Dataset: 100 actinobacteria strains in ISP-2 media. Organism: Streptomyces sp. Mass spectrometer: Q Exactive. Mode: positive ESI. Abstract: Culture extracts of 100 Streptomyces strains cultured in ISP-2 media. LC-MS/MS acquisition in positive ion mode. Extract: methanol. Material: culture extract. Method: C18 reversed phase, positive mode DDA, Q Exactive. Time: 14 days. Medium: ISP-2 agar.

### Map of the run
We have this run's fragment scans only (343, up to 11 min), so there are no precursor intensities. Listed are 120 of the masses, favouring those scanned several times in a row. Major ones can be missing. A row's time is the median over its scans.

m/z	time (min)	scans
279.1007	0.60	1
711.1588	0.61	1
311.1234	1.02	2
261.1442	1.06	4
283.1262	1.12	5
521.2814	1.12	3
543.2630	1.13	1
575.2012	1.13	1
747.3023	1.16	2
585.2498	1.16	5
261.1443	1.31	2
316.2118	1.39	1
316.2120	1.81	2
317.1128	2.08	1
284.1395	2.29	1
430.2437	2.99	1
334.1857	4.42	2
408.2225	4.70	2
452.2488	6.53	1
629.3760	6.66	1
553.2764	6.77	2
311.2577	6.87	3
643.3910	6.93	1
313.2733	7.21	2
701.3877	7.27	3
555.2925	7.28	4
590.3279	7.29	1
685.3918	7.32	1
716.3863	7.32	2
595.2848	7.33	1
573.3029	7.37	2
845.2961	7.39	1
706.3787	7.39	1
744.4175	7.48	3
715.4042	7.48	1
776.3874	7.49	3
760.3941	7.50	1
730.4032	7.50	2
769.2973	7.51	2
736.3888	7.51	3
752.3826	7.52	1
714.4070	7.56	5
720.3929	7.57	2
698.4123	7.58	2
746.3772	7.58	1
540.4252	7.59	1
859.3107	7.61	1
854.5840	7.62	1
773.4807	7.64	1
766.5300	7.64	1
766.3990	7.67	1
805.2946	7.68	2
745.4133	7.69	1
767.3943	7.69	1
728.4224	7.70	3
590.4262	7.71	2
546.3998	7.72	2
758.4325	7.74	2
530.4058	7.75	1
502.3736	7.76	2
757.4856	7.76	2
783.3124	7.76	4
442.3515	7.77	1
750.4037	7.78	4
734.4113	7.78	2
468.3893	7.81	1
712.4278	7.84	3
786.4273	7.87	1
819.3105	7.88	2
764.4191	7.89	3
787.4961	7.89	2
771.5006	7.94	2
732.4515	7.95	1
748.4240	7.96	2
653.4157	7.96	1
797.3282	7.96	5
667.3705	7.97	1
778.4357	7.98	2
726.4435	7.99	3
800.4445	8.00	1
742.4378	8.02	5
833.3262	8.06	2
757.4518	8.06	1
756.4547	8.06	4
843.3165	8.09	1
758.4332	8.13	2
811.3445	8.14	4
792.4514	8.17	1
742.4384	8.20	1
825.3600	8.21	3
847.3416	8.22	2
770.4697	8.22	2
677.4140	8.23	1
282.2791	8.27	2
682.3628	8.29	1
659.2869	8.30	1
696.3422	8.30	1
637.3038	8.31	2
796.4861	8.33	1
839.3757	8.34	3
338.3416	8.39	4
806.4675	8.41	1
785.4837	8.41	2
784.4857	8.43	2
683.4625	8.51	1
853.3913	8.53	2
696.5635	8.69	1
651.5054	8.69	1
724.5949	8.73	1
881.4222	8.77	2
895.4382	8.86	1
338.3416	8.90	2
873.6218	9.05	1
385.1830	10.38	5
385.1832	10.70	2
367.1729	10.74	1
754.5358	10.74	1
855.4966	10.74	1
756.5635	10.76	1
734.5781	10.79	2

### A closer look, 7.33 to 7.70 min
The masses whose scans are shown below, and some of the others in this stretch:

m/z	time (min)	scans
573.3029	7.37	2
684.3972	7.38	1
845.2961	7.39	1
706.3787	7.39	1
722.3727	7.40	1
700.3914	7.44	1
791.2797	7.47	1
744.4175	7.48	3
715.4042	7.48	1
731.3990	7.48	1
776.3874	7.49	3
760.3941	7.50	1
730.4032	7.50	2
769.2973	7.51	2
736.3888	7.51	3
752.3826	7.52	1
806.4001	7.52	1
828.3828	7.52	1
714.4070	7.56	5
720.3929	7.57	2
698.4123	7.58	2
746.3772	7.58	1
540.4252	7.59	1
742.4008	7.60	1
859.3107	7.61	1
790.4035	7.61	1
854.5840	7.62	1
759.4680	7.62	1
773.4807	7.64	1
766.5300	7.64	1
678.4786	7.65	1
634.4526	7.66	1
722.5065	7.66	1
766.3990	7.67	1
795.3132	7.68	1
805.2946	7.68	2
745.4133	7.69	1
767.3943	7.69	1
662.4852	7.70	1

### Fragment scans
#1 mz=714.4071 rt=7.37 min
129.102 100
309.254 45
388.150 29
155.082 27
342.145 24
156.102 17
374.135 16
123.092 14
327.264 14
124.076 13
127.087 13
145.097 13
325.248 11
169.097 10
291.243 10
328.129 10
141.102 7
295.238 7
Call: C37H56N5O9+; most likely C37H55N5O9 as [M+H]+. No structure assigned. Likely class: Carboxylic acids and derivatives.
Chance of each structure for C37H55N5O9 [M+H]+:
Amamistatins B, CCCCCCCC(OC(=O)C(CCCCNC=O)NC(=O)c1nc(-c2cc(OC)ccc2O)oc1C)C(C)(C)C(=O)NC1CCCCN=C1O (38%)
none of these (62%)
Peak assignments:
123.092 = C7H11N2+
124.076 = C7H10NO+
127.087 = C6H11N2O+
129.102 = C6H13N2O+
141.102 = C7H13N2O+
145.097 = C6H13N2O2+
155.082 = C7H11N2O2+
156.102 = C8H14NO2+
169.097 = C8H13N2O2+
291.243 = C18H31N2O+
295.238 = C17H31N2O2+
309.254 = C18H33N2O2+
325.248 = C18H33N2O3+
327.264 = C18H35N2O3+
328.129 = C17H18N3O4+
342.145 = C18H20N3O4+
374.135 = C18H20N3O6+
388.150 = C19H22N3O6+

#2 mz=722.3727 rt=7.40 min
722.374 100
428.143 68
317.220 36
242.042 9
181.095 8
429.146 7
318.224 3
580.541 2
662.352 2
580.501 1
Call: [M+Na]+ of C36H53N5O9; a weak lead is CCCCCCCC(OC(=O)C(CCCCNC=O)NC(=O)c1nc(-c2ccccc2O)oc1C)C(C)(C)C(=O)NC1CCCCN(O)C1=O or something close to it. Likely class: Carboxylic acids and derivatives. This scan alone may not settle the call.
Chance of each structure for C36H53N5O9 [M+Na]+:
CCCCCCCC(OC(=O)C(CCCCNC=O)NC(=O)c1nc(-c2ccccc2O)oc1C)C(C)(C)C(=O)NC1CCCCN(O)C1=O (33%)
none of these (67%)
Peak assignments:
181.095 = C7H14N2NaO2+
242.042 = C11H9NNaO4+
722.374 = precursor

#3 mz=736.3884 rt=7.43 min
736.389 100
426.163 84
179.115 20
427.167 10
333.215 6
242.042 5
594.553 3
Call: Appears at about the same time as scan 1, and together they fit one molecule, C37H55N5O9, as [M+H]+ there and [M+Na]+ here. The ion is then C37H55N5NaO9+.
Peak assignments:
179.115 = C8H16N2NaO+
242.042 = C11H9NNaO4+
736.389 = precursor

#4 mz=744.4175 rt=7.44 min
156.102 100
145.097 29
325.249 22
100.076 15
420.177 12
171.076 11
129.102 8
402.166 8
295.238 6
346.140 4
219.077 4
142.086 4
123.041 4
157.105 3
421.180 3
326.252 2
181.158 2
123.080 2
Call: [M+H]+ of C38H57N5O10; a weak lead is Nocobactin NA 10152B, CCCCCCCCCC(OC(=O)C(CCCCN(O)C(C)=O)NC(=O)c1nc(-c2ccccc2O)oc1C)C(C)C(=O)NC1CCCCN(O)C1=O or something close to it. Likely class: Carboxylic acids and derivatives. This scan alone may not settle the call.
Chance of each structure for C38H57N5O10 [M+H]+:
Nocobactin NA 10152B, CCCCCCCCCC(OC(=O)C(CCCCN(O)C(C)=O)NC(=O)c1nc(-c2ccccc2O)oc1C)C(C)C(=O)NC1CCCCN(O)C1=O (32%)
none of these (68%)
Peak assignments:
100.076 = C5H10NO+
129.102 = C6H13N2O+
145.097 = C6H13N2O2+
156.102 = C8H14NO2+
171.076 = C7H11N2O3+
219.077 = C11H11N2O3+
295.238 = C17H31N2O2+
325.249 = C18H33N2O3+
346.140 = C17H20N3O5+
402.166 = C20H24N3O6+
420.177 = C20H26N3O7+

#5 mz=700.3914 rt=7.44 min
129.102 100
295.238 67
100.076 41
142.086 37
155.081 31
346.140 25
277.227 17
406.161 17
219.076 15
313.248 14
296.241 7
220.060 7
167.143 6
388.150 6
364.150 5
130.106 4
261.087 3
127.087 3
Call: Appears at about the same time as scan 2, and together they fit one molecule, C36H53N5O9, as [M+Na]+ there and [M+H]+ here. The ion is then C36H54N5O9+.
Chance of each structure for C36H53N5O9 [M+H]+:
CCCCCCCC(OC(=O)C(CCCCNC=O)NC(=O)c1nc(-c2ccccc2O)oc1C)C(C)(C)C(=O)NC1CCCCN(O)C1=O (23%)
none of these (77%)
Peak assignments:
100.076 = C5H10NO+
129.102 = C6H13N2O+
142.086 = C7H12NO2+
155.081 = C7H11N2O2+
167.143 = C11H19O+
219.076 = C11H11N2O3+
220.060 = C11H10NO4+
277.227 = C17H29N2O+
295.238 = C17H31N2O2+
313.248 = C17H33N2O3+
346.140 = C17H20N3O5+
364.150 = C17H22N3O6+
388.150 = C19H22N3O6+
406.161 = C19H24N3O7+

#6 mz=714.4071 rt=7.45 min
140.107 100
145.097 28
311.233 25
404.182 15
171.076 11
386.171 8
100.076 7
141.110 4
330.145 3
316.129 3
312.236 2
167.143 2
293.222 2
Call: Ion formula probably C37H56N5O9+.
Peak assignments:
100.076 = C5H10NO+
140.107 = C8H14NO+
145.097 = C6H13N2O2+
171.076 = C7H11N2O3+
311.233 = C17H31N2O3+
386.171 = C20H24N3O5+
404.182 = C20H26N3O6+

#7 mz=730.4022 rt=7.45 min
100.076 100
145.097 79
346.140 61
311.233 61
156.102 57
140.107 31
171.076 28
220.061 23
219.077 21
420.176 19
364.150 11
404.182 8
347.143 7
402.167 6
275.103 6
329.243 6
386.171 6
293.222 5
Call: C37H56N5O10+; most likely C37H55N5O10 as [M+H]+. No structure assigned. Likely class: Carboxylic acids and derivatives.
Chance of each structure for C37H55N5O10 [M+H]+:
Nocardimicin A, CCCCCCCCCC(OC(=O)C(CCCCN(O)C(C)=O)NC(=O)c1coc(-c2ccccc2O)n1)C(C)C(=O)NC1CCCCN(O)C1=O (38%)
CCCCCCCC(OC(=O)C(CCCCCN(O)C(C)=O)NC(=O)c1nc(-c2ccccc2O)oc1C)C(C)C(=O)NC1CCCCN(O)C1=O (in silico) (3%)
none of these (59%)
Peak assignments:
100.076 = C5H10NO+
140.107 = C8H14NO+
145.097 = C6H13N2O2+
156.102 = C8H14NO2+
171.076 = C7H11N2O3+
219.077 = C11H11N2O3+
275.103 = C14H15N2O4+
293.222 = C17H29N2O2+
311.233 = C17H31N2O3+
329.243 = C17H33N2O4+
346.140 = C17H20N3O5+
364.150 = C17H22N3O6+
386.171 = C20H24N3O5+
402.167 = C20H24N3O6+
404.182 = C20H26N3O6+
420.176 = C20H26N3O7+

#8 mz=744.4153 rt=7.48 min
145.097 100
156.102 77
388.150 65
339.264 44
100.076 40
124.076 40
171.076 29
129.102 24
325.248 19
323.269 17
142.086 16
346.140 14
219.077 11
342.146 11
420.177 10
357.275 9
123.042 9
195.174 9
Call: [M+H]+ of C38H57N5O10; a weak lead is Nocobactin NA 10152B, CCCCCCCCCC(OC(=O)C(CCCCN(O)C(C)=O)NC(=O)c1nc(-c2ccccc2O)oc1C)C(C)C(=O)NC1CCCCN(O)C1=O or something close to it. Likely class: Carboxylic acids and derivatives.
Chance of each structure for C38H57N5O10 [M+H]+:
Nocobactin NA 10152B, CCCCCCCCCC(OC(=O)C(CCCCN(O)C(C)=O)NC(=O)c1nc(-c2ccccc2O)oc1C)C(C)C(=O)NC1CCCCN(O)C1=O (36%)
none of these (64%)
Peak assignments:
100.076 = C5H10NO+
124.076 = C7H10NO+
129.102 = C6H13N2O+
142.086 = C7H12NO2+
145.097 = C6H13N2O2+
156.102 = C8H14NO2+
171.076 = C7H11N2O3+
195.174 = C13H23O+
219.077 = C11H11N2O3+
323.269 = C19H35N2O2+
325.248 = C18H33N2O3+
339.264 = C19H35N2O3+
342.146 = C18H20N3O4+
346.140 = C17H20N3O5+
357.275 = C19H37N2O4+
388.150 = C19H22N3O6+
420.177 = C20H26N3O7+

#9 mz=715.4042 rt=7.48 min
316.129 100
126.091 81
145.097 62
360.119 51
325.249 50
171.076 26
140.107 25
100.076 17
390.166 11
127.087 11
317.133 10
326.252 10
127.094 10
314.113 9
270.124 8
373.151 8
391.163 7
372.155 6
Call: Low-mass fragments fit 171.076 C7H11N2O3+, 145.097 C6H13N2O2+.

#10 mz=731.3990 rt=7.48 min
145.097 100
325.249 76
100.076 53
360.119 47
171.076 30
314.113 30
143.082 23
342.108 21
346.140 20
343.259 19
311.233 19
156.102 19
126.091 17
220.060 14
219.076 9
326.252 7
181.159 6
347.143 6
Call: Low-mass fragments fit 171.076 C7H11N2O3+, 156.102 C8H14NO2+, 145.097 C6H13N2O2+, 143.082 C6H11N2O2+.

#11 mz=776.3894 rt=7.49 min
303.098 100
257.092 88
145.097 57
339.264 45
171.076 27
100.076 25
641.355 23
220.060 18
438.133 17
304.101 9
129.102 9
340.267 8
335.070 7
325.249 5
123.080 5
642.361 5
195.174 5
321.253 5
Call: Low-mass fragments fit 171.076 C7H11N2O3+, 145.097 C6H13N2O2+.

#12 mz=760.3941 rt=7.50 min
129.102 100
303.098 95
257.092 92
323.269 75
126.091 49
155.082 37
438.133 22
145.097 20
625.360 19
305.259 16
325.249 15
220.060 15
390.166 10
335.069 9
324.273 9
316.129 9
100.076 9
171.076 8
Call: Low-mass fragments fit 171.076 C7H11N2O3+, 145.097 C6H13N2O2+.

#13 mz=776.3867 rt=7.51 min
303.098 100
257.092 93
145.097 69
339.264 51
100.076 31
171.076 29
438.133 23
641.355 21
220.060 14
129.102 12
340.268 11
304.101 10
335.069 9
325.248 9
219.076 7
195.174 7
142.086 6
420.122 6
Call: Low-mass fragments fit 171.076 C7H11N2O3+, 145.097 C6H13N2O2+.

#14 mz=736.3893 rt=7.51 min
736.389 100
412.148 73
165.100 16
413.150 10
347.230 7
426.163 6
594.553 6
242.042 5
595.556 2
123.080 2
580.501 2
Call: Comes out with scan 1, and together they fit one molecule, C37H55N5O9, as [M+H]+ there and [M+Na]+ here. The ion is then C37H55N5NaO9+.
Peak assignments:
165.100 = C7H14N2NaO+
736.389 = precursor

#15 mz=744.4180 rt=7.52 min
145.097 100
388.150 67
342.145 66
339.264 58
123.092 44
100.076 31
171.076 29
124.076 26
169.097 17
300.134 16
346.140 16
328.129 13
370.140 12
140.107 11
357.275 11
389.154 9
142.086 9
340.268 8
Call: [M+H]+ of C38H57N5O10; a weak lead is Nocobactin NA 10152B, CCCCCCCCCC(OC(=O)C(CCCCN(O)C(C)=O)NC(=O)c1nc(-c2ccccc2O)oc1C)C(C)C(=O)NC1CCCCN(O)C1=O or something close to it. Likely class: Carboxylic acids and derivatives.
Chance of each structure for C38H57N5O10 [M+H]+:
Nocobactin NA 10152B, CCCCCCCCCC(OC(=O)C(CCCCN(O)C(C)=O)NC(=O)c1nc(-c2ccccc2O)oc1C)C(C)C(=O)NC1CCCCN(O)C1=O (36%)
none of these (64%)
Peak assignments:
100.076 = C5H10NO+
123.092 = C7H11N2+
124.076 = C7H10NO+
140.107 = C8H14NO+
142.086 = C7H12NO2+
145.097 = C6H13N2O2+
169.097 = C8H13N2O2+
171.076 = C7H11N2O3+
300.134 = C16H18N3O3+
328.129 = C17H18N3O4+
339.264 = C19H35N2O3+
342.145 = C18H20N3O4+
346.140 = C17H20N3O5+
357.275 = C19H37N2O4+
370.140 = C19H20N3O5+
388.150 = C19H22N3O6+

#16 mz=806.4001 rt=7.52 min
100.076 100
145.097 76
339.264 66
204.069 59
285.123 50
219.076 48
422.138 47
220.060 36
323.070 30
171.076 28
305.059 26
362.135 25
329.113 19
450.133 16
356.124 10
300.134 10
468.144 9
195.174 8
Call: Low-mass fragments fit 171.076 C7H11N2O3+, 145.097 C6H13N2O2+.

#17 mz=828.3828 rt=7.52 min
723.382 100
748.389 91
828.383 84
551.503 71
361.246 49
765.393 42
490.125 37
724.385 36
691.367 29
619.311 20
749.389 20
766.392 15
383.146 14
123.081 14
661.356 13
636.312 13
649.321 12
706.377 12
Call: Low-mass fragments fit 123.081 C8H11O+.

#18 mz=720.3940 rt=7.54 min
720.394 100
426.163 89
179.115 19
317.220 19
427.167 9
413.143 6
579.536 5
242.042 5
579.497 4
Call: Tentative formulas, best first: C36H59NNaO12+, score 0.09.

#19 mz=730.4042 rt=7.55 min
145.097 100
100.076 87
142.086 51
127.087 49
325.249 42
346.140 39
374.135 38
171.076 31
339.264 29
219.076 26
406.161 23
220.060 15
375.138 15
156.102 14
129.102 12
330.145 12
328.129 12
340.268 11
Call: C37H56N5O10+; most likely C37H55N5O10 as [M+H]+. No structure assigned. Likely class: Carboxylic acids and derivatives.
Chance of each structure for C37H55N5O10 [M+H]+:
Nocardimicin A, CCCCCCCCCC(OC(=O)C(CCCCN(O)C(C)=O)NC(=O)c1coc(-c2ccccc2O)n1)C(C)C(=O)NC1CCCCN(O)C1=O (38%)
CCCCCCCC(OC(=O)C(CCCCNC=O)NC(=O)c1nc(-c2cc(OC)ccc2O)oc1C)C(C)(C)C(=O)NC1CCCCN(O)C1=O (4%)
none of these (58%)
Peak assignments:
100.076 = C5H10NO+
127.087 = C6H11N2O+
129.102 = C6H13N2O+
142.086 = C7H12NO2+
145.097 = C6H13N2O2+
156.102 = C8H14NO2+
171.076 = C7H11N2O3+
219.076 = C11H11N2O3+
220.060 = C11H10NO4+
325.249 = C18H33N2O3+
328.129 = C17H18N3O4+
330.145 = C17H20N3O4+
339.264 = C19H35N2O3+
346.140 = C17H20N3O5+
374.135 = C18H20N3O6+
406.161 = C19H24N3O7+

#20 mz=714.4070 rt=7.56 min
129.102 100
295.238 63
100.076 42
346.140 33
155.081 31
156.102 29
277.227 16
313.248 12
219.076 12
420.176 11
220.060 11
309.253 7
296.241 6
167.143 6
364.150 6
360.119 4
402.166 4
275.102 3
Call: Ion formula probably C37H56N5O9+.
Peak assignments:
100.076 = C5H10NO+
129.102 = C6H13N2O+
155.081 = C7H11N2O2+
156.102 = C8H14NO2+
167.143 = C11H19O+
219.076 = C11H11N2O3+
220.060 = C11H10NO4+
277.227 = C17H29N2O+
295.238 = C17H31N2O2+
309.253 = C18H33N2O2+
313.248 = C17H33N2O3+
346.140 = C17H20N3O5+
360.119 = C17H18N3O6+
364.150 = C17H22N3O6+
420.176 = C20H26N3O7+

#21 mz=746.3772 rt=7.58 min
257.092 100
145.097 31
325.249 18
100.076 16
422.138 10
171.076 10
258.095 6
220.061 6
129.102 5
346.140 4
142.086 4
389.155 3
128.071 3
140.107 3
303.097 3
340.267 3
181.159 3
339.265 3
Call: Low-mass fragments fit 171.076 C7H11N2O3+, 145.097 C6H13N2O2+.

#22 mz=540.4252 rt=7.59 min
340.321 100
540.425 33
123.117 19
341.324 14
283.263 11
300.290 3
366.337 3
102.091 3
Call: C31H58NO6+; most likely C31H57NO6 as [M+H]+. No structure assigned. Likely class: Fatty Acyls.
Chance of each structure for C31H57NO6 [M+H]+:
CCCCCCCCCCCCCCCC(=O)OCCN1C(C)(C)CC(OC(=O)CCC(=O)O)CC1(C)C (in silico) (23%)
none of these (77%)
Peak assignments:
123.117 = C9H15+
283.263 = C18H35O2+
340.321 = C21H42NO2+
540.425 = precursor

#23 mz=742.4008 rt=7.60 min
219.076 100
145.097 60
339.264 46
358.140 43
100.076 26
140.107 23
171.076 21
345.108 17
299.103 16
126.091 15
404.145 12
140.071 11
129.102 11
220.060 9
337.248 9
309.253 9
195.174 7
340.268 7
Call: Low-mass fragments fit 171.076 C7H11N2O3+, 145.097 C6H13N2O2+.

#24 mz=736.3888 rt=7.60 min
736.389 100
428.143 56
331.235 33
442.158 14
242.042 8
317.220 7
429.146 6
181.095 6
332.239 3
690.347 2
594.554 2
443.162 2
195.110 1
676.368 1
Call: This mass peaks at the same time as that of scan 1, and the two masses fit one molecule, C37H55N5O9, as [M+H]+ there and [M+Na]+ here. That would make the ion C37H55N5NaO9+.
Chance of each structure for C37H55N5O9 [M+Na]+:
Amamistatins B, CCCCCCCC(OC(=O)C(CCCCNC=O)NC(=O)c1nc(-c2cc(OC)ccc2O)oc1C)C(C)(C)C(=O)NC1CCCCN=C1O (16%)
none of these (84%)
Peak assignments:
181.095 = C7H14N2NaO2+
242.042 = C11H9NNaO4+
736.389 = precursor

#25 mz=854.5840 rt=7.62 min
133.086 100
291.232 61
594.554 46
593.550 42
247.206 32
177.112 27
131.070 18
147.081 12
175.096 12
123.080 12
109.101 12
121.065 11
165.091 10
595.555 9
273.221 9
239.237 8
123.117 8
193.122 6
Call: Likely CCCCCCCCCc1ccc(OCCOCCOCCOCCOCCOCCOCCOCCOCCOCCOCCOCCOCCOCCO)cc1 (C43H80O15, [M+NH4]+).
Chance of each structure for C43H80O15 [M+NH4]+:
CCCCCCCCCc1ccc(OCCOCCOCCOCCOCCOCCOCCOCCOCCOCCOCCOCCOCCOCCO)cc1 (70%)
none of these (30%)
Peak assignments:
109.101 = C8H13+
121.065 = C8H9O+
123.080 = C8H11O+
123.117 = C9H15+
131.070 = C6H11O3+
133.086 = C6H13O3+ (piece *CCOCCOCCO)
147.081 = C10H11O+
165.091 = C10H13O2+
175.096 = C8H15O4+
177.112 = C8H17O4+ (piece *CCOCCOCCOCCO)
193.122 = C12H17O2+
239.237 = C16H31O+
247.206 = C17H27O+ (piece *CCOc1ccc(CCCCCCCCC)cc1)
273.221 = C19H29O+
291.232 = C19H31O2+ (piece *CCOCCOc1ccc(CCCCCCCCC)cc1)
593.550 = C38H73O4+

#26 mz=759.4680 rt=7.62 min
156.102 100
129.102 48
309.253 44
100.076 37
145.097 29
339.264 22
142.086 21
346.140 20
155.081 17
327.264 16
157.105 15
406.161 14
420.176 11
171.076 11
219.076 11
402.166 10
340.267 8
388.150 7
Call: Low-mass fragments fit 171.076 C7H11N2O3+, 156.102 C8H14NO2+, 145.097 C6H13N2O2+.

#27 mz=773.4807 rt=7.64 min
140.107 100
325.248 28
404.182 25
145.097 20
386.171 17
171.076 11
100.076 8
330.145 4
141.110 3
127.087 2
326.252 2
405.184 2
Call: Low-mass fragments fit 171.076 C7H11N2O3+, 145.097 C6H13N2O2+.

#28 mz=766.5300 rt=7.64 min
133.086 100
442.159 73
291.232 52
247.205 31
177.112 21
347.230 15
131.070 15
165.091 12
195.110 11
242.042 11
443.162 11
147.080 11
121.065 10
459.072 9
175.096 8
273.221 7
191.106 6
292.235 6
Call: [M+NH4]+ of C39H72O13; a weak lead is CCCCCCCCCc1ccc(OCCOCCOCCOCCOCCOCCOCCOCCOCCOCCOCCOCCO)cc1 or something close to it. Likely class: Phenol ethers.
Chance of each structure for C39H72O13 [M+NH4]+:
CCCCCCCCCc1ccc(OCCOCCOCCOCCOCCOCCOCCOCCOCCOCCOCCOCCO)cc1 (36%)
CCC(C)CCC(CC)c1ccc(OCCOCCOCCOCCOCCOCCOCCOCCOCCOCCOCCOCCO)cc1 (4%)
CCCCCCC(C)(C)c1ccc(OCCOCCOCCOCCOCCOCCOCCOCCOCCOCCOCCOCCO)cc1 (3%)
none of these (57%)
Peak assignments:
121.065 = C8H9O+
131.070 = C6H11O3+
133.086 = C6H13O3+
147.080 = C10H11O+
165.091 = C10H13O2+
175.096 = C8H15O4+
177.112 = C8H17O4+
191.106 = C12H15O2+
242.042 = C10H10O7+•
247.205 = C17H27O+
273.221 = C19H29O+
291.232 = C19H31O2+

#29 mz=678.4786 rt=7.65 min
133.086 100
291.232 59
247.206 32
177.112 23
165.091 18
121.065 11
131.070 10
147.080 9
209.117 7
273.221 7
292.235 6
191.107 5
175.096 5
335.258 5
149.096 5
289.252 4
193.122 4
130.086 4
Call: [M+NH4]+ of C35H64O11; a weak lead is CCCCCCCCCc1ccc(OCCOCCOCCOCCOCCOCCOCCOCCOCCOCCO)cc1 or something close to it. Likely class: Phenol ethers.
Chance of each structure for C35H64O11 [M+NH4]+:
CCCCCCCCCc1ccc(OCCOCCOCCOCCOCCOCCOCCOCCOCCOCCO)cc1 (34%)
CC(C)CC(C)CC(C)c1ccc(OCCOCCOCCOCCOCCOCCOCCOCCOCCOCCO)cc1 (6%)
CCC(C)CCC(CC)c1ccc(OCCOCCOCCOCCOCCOCCOCCOCCOCCOCCO)cc1 (6%)
CCCCCCC(C)(C)c1ccc(OCCOCCOCCOCCOCCOCCOCCOCCOCCOCCO)cc1 (4%)
CC(C)CCCCCCc1ccc(OCCOCCOCCOCCOCCOCCOCCOCCOCCOCCO)cc1 (3%)
none of these (47%)
Peak assignments:
121.065 = C8H9O+
131.070 = C6H11O3+
133.086 = C6H13O3+
147.080 = C10H11O+
149.096 = C10H13O+
165.091 = C10H13O2+
175.096 = C8H15O4+
177.112 = C8H17O4+
191.107 = C12H15O2+
193.122 = C12H17O2+
209.117 = C12H17O3+
247.206 = C17H27O+
273.221 = C19H29O+
289.252 = C20H33O+
291.232 = C19H31O2+
335.258 = C21H35O3+

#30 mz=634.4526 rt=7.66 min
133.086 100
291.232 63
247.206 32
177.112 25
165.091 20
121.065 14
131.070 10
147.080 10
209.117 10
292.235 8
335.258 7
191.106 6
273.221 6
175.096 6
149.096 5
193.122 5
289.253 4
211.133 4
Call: Tentatively Nonoxynol-9, CCCCCCCCCc1ccc(OCCOCCOCCOCCOCCOCCOCCOCCOCCO)cc1 (C33H60O10, [M+NH4]+). Likely class: Phenol ethers.
Chance of each structure for C33H60O10 [M+NH4]+:
Nonoxynol-9, CCCCCCCCCc1ccc(OCCOCCOCCOCCOCCOCCOCCOCCOCCO)cc1 (65%)
CCC(C)CC(C)(CC)c1ccc(OCCOCCOCCOCCOCCOCCOCCOCCOCCO)cc1 (6%)
CCC(C)CCC(CC)c1ccc(OCCOCCOCCOCCOCCOCCOCCOCCOCCO)cc1 (5%)
CCCCCCC(C)(C)c1ccc(OCCOCCOCCOCCOCCOCCOCCOCCOCCO)cc1 (4%)
none of these (20%)
Peak assignments:
121.065 = C8H9O+
131.070 = C6H11O3+
133.086 = C6H13O3+
147.080 = C10H11O+
149.096 = C10H13O+
165.091 = C10H13O2+
175.096 = C8H15O4+
177.112 = C8H17O4+
191.106 = C12H15O2+
193.122 = C12H17O2+
209.117 = C12H17O3+
211.133 = C12H19O3+
247.206 = C17H27O+
273.221 = C19H29O+
289.253 = C20H33O+
291.232 = C19H31O2+
335.258 = C21H35O3+

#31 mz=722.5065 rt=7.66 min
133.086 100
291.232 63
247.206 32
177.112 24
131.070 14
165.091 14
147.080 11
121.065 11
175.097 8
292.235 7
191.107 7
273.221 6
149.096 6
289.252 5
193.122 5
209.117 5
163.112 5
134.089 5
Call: [M+NH4]+ of C37H68O12; a weak lead is CCCCCCCCCc1ccc(OCCOCCOCCOCCOCCOCCOCCOCCOCCOCCOCCO)cc1 or something close to it. Likely class: Phenol ethers.
Chance of each structure for C37H68O12 [M+NH4]+:
CCCCCCCCCc1ccc(OCCOCCOCCOCCOCCOCCOCCOCCOCCOCCOCCO)cc1 (39%)
CCCCCCC(C)(C)c1ccc(OCCOCCOCCOCCOCCOCCOCCOCCOCCOCCOCCO)cc1 (5%)
CCC(C)CCC(CC)c1ccc(OCCOCCOCCOCCOCCOCCOCCOCCOCCOCCOCCO)cc1 (5%)
CCCCCC(C)(CC)c1ccc(OCCOCCOCCOCCOCCOCCOCCOCCOCCOCCOCCO)cc1 (4%)
none of these (47%)
Peak assignments:
121.065 = C8H9O+
131.070 = C6H11O3+
133.086 = C6H13O3+
147.080 = C10H11O+
149.096 = C10H13O+
163.112 = C11H15O+
165.091 = C10H13O2+
175.097 = C8H15O4+
177.112 = C8H17O4+
191.107 = C12H15O2+
193.122 = C12H17O2+
209.117 = C12H17O3+
247.206 = C17H27O+
273.221 = C19H29O+
289.252 = C20H33O+
291.232 = C19H31O2+

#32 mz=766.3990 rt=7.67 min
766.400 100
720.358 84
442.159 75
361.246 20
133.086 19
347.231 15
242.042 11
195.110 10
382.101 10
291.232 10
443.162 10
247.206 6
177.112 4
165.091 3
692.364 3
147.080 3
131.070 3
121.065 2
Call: C38H57N5NaO10+; most likely C38H57N5O10 as [M+Na]+. No structure assigned. This ion alone may not settle the call.
Peak assignments:
165.091 = C10H13O2+
195.110 = C8H16N2NaO2+
242.042 = C11H9NNaO4+
247.206 = C17H27O+
291.232 = C19H31O2+
720.358 = C36H51N5NaO9+ (loss of C2H6O)
766.400 = precursor

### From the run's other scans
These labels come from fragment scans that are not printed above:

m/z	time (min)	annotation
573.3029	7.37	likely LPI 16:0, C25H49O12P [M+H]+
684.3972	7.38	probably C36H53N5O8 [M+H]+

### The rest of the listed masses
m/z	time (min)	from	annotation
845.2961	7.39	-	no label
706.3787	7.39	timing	probably [M+Na]+ of the molecule that gives 684.3972 (C36H53N5O8)
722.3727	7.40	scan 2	tentatively CCCCCCCC(OC(=O)C(CCCCNC=O)NC(=O)c1nc(-c2ccccc2O)oc1C)C(C)(C)C(=O)NC1CCCCN(O)C1=O or an isomer, C36H53N5O9 [M+Na]+
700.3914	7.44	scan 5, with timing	probably [M+H]+ of the molecule that gives 722.3727 (C36H53N5O9)
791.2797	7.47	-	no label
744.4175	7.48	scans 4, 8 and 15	tentatively Nocobactin NA 10152B or an isomer, C38H57N5O10 [M+H]+
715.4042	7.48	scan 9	no label
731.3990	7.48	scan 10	no label
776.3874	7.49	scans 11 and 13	no label
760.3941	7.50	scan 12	no label
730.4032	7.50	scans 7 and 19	probably C37H55N5O10 [M+H]+
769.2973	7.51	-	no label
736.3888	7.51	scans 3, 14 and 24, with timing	probably [M+Na]+ of the molecule that gives 714.4070 (C37H55N5O9)
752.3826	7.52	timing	probably [M+Na]+ of the molecule that gives 730.4032 (C37H55N5O10)
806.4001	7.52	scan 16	no label
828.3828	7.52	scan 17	no label
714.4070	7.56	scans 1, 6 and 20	probably C37H55N5O9 [M+H]+
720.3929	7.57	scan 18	no label
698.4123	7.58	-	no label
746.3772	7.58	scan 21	no label
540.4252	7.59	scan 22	probably C31H57NO6 [M+H]+
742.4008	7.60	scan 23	no label
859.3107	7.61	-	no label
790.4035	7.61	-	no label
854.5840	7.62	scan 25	likely CCCCCCCCCc1ccc(OCCOCCOCCOCCOCCOCCOCCOCCOCCOCCOCCOCCOCCOCCO)cc1, C43H80O15 [M+NH4]+, usually a lab contaminant
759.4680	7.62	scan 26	no label
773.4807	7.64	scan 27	no label
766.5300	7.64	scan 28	tentatively CCCCCCCCCc1ccc(OCCOCCOCCOCCOCCOCCOCCOCCOCCOCCOCCOCCO)cc1 or an isomer, C39H72O13 [M+NH4]+, usually a lab contaminant
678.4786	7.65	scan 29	tentatively CCCCCCCCCc1ccc(OCCOCCOCCOCCOCCOCCOCCOCCOCCOCCO)cc1 or an isomer, C35H64O11 [M+NH4]+, usually a lab contaminant
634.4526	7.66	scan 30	tentatively Nonoxynol-9, C33H60O10 [M+NH4]+, usually a lab contaminant
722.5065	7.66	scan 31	tentatively CCCCCCCCCc1ccc(OCCOCCOCCOCCOCCOCCOCCOCCOCCOCCOCCO)cc1 or an isomer, C37H68O12 [M+NH4]+, usually a lab contaminant
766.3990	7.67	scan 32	probably C38H57N5O10 [M+Na]+
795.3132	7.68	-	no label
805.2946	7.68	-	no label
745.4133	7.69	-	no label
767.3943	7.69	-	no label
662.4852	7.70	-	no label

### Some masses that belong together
- At 7.38 min, 2 masses probably come from one molecule, C36H53N5O8: 684.3972 [M+H]+ and 706.3787 [M+Na]+.
- At 7.40 min, 2 masses probably come from one molecule, tentatively CCCCCCCC(OC(=O)C(CCCCNC=O)NC(=O)c1nc(-c2ccccc2O)oc1C)C(C)(C)C(=O)NC1CCCCN(O)C1=O or an isomer (C36H53N5O9): 722.3727 [M+Na]+ and 700.3914 [M+H]+.
- At 7.50 min, 2 masses probably come from one molecule, C37H55N5O10: 730.4032 [M+H]+ and 752.3826 [M+Na]+.
- At 7.56 min, 2 masses probably come from one molecule, C37H55N5O9: 714.4070 [M+H]+ and 736.3888 [M+Na]+.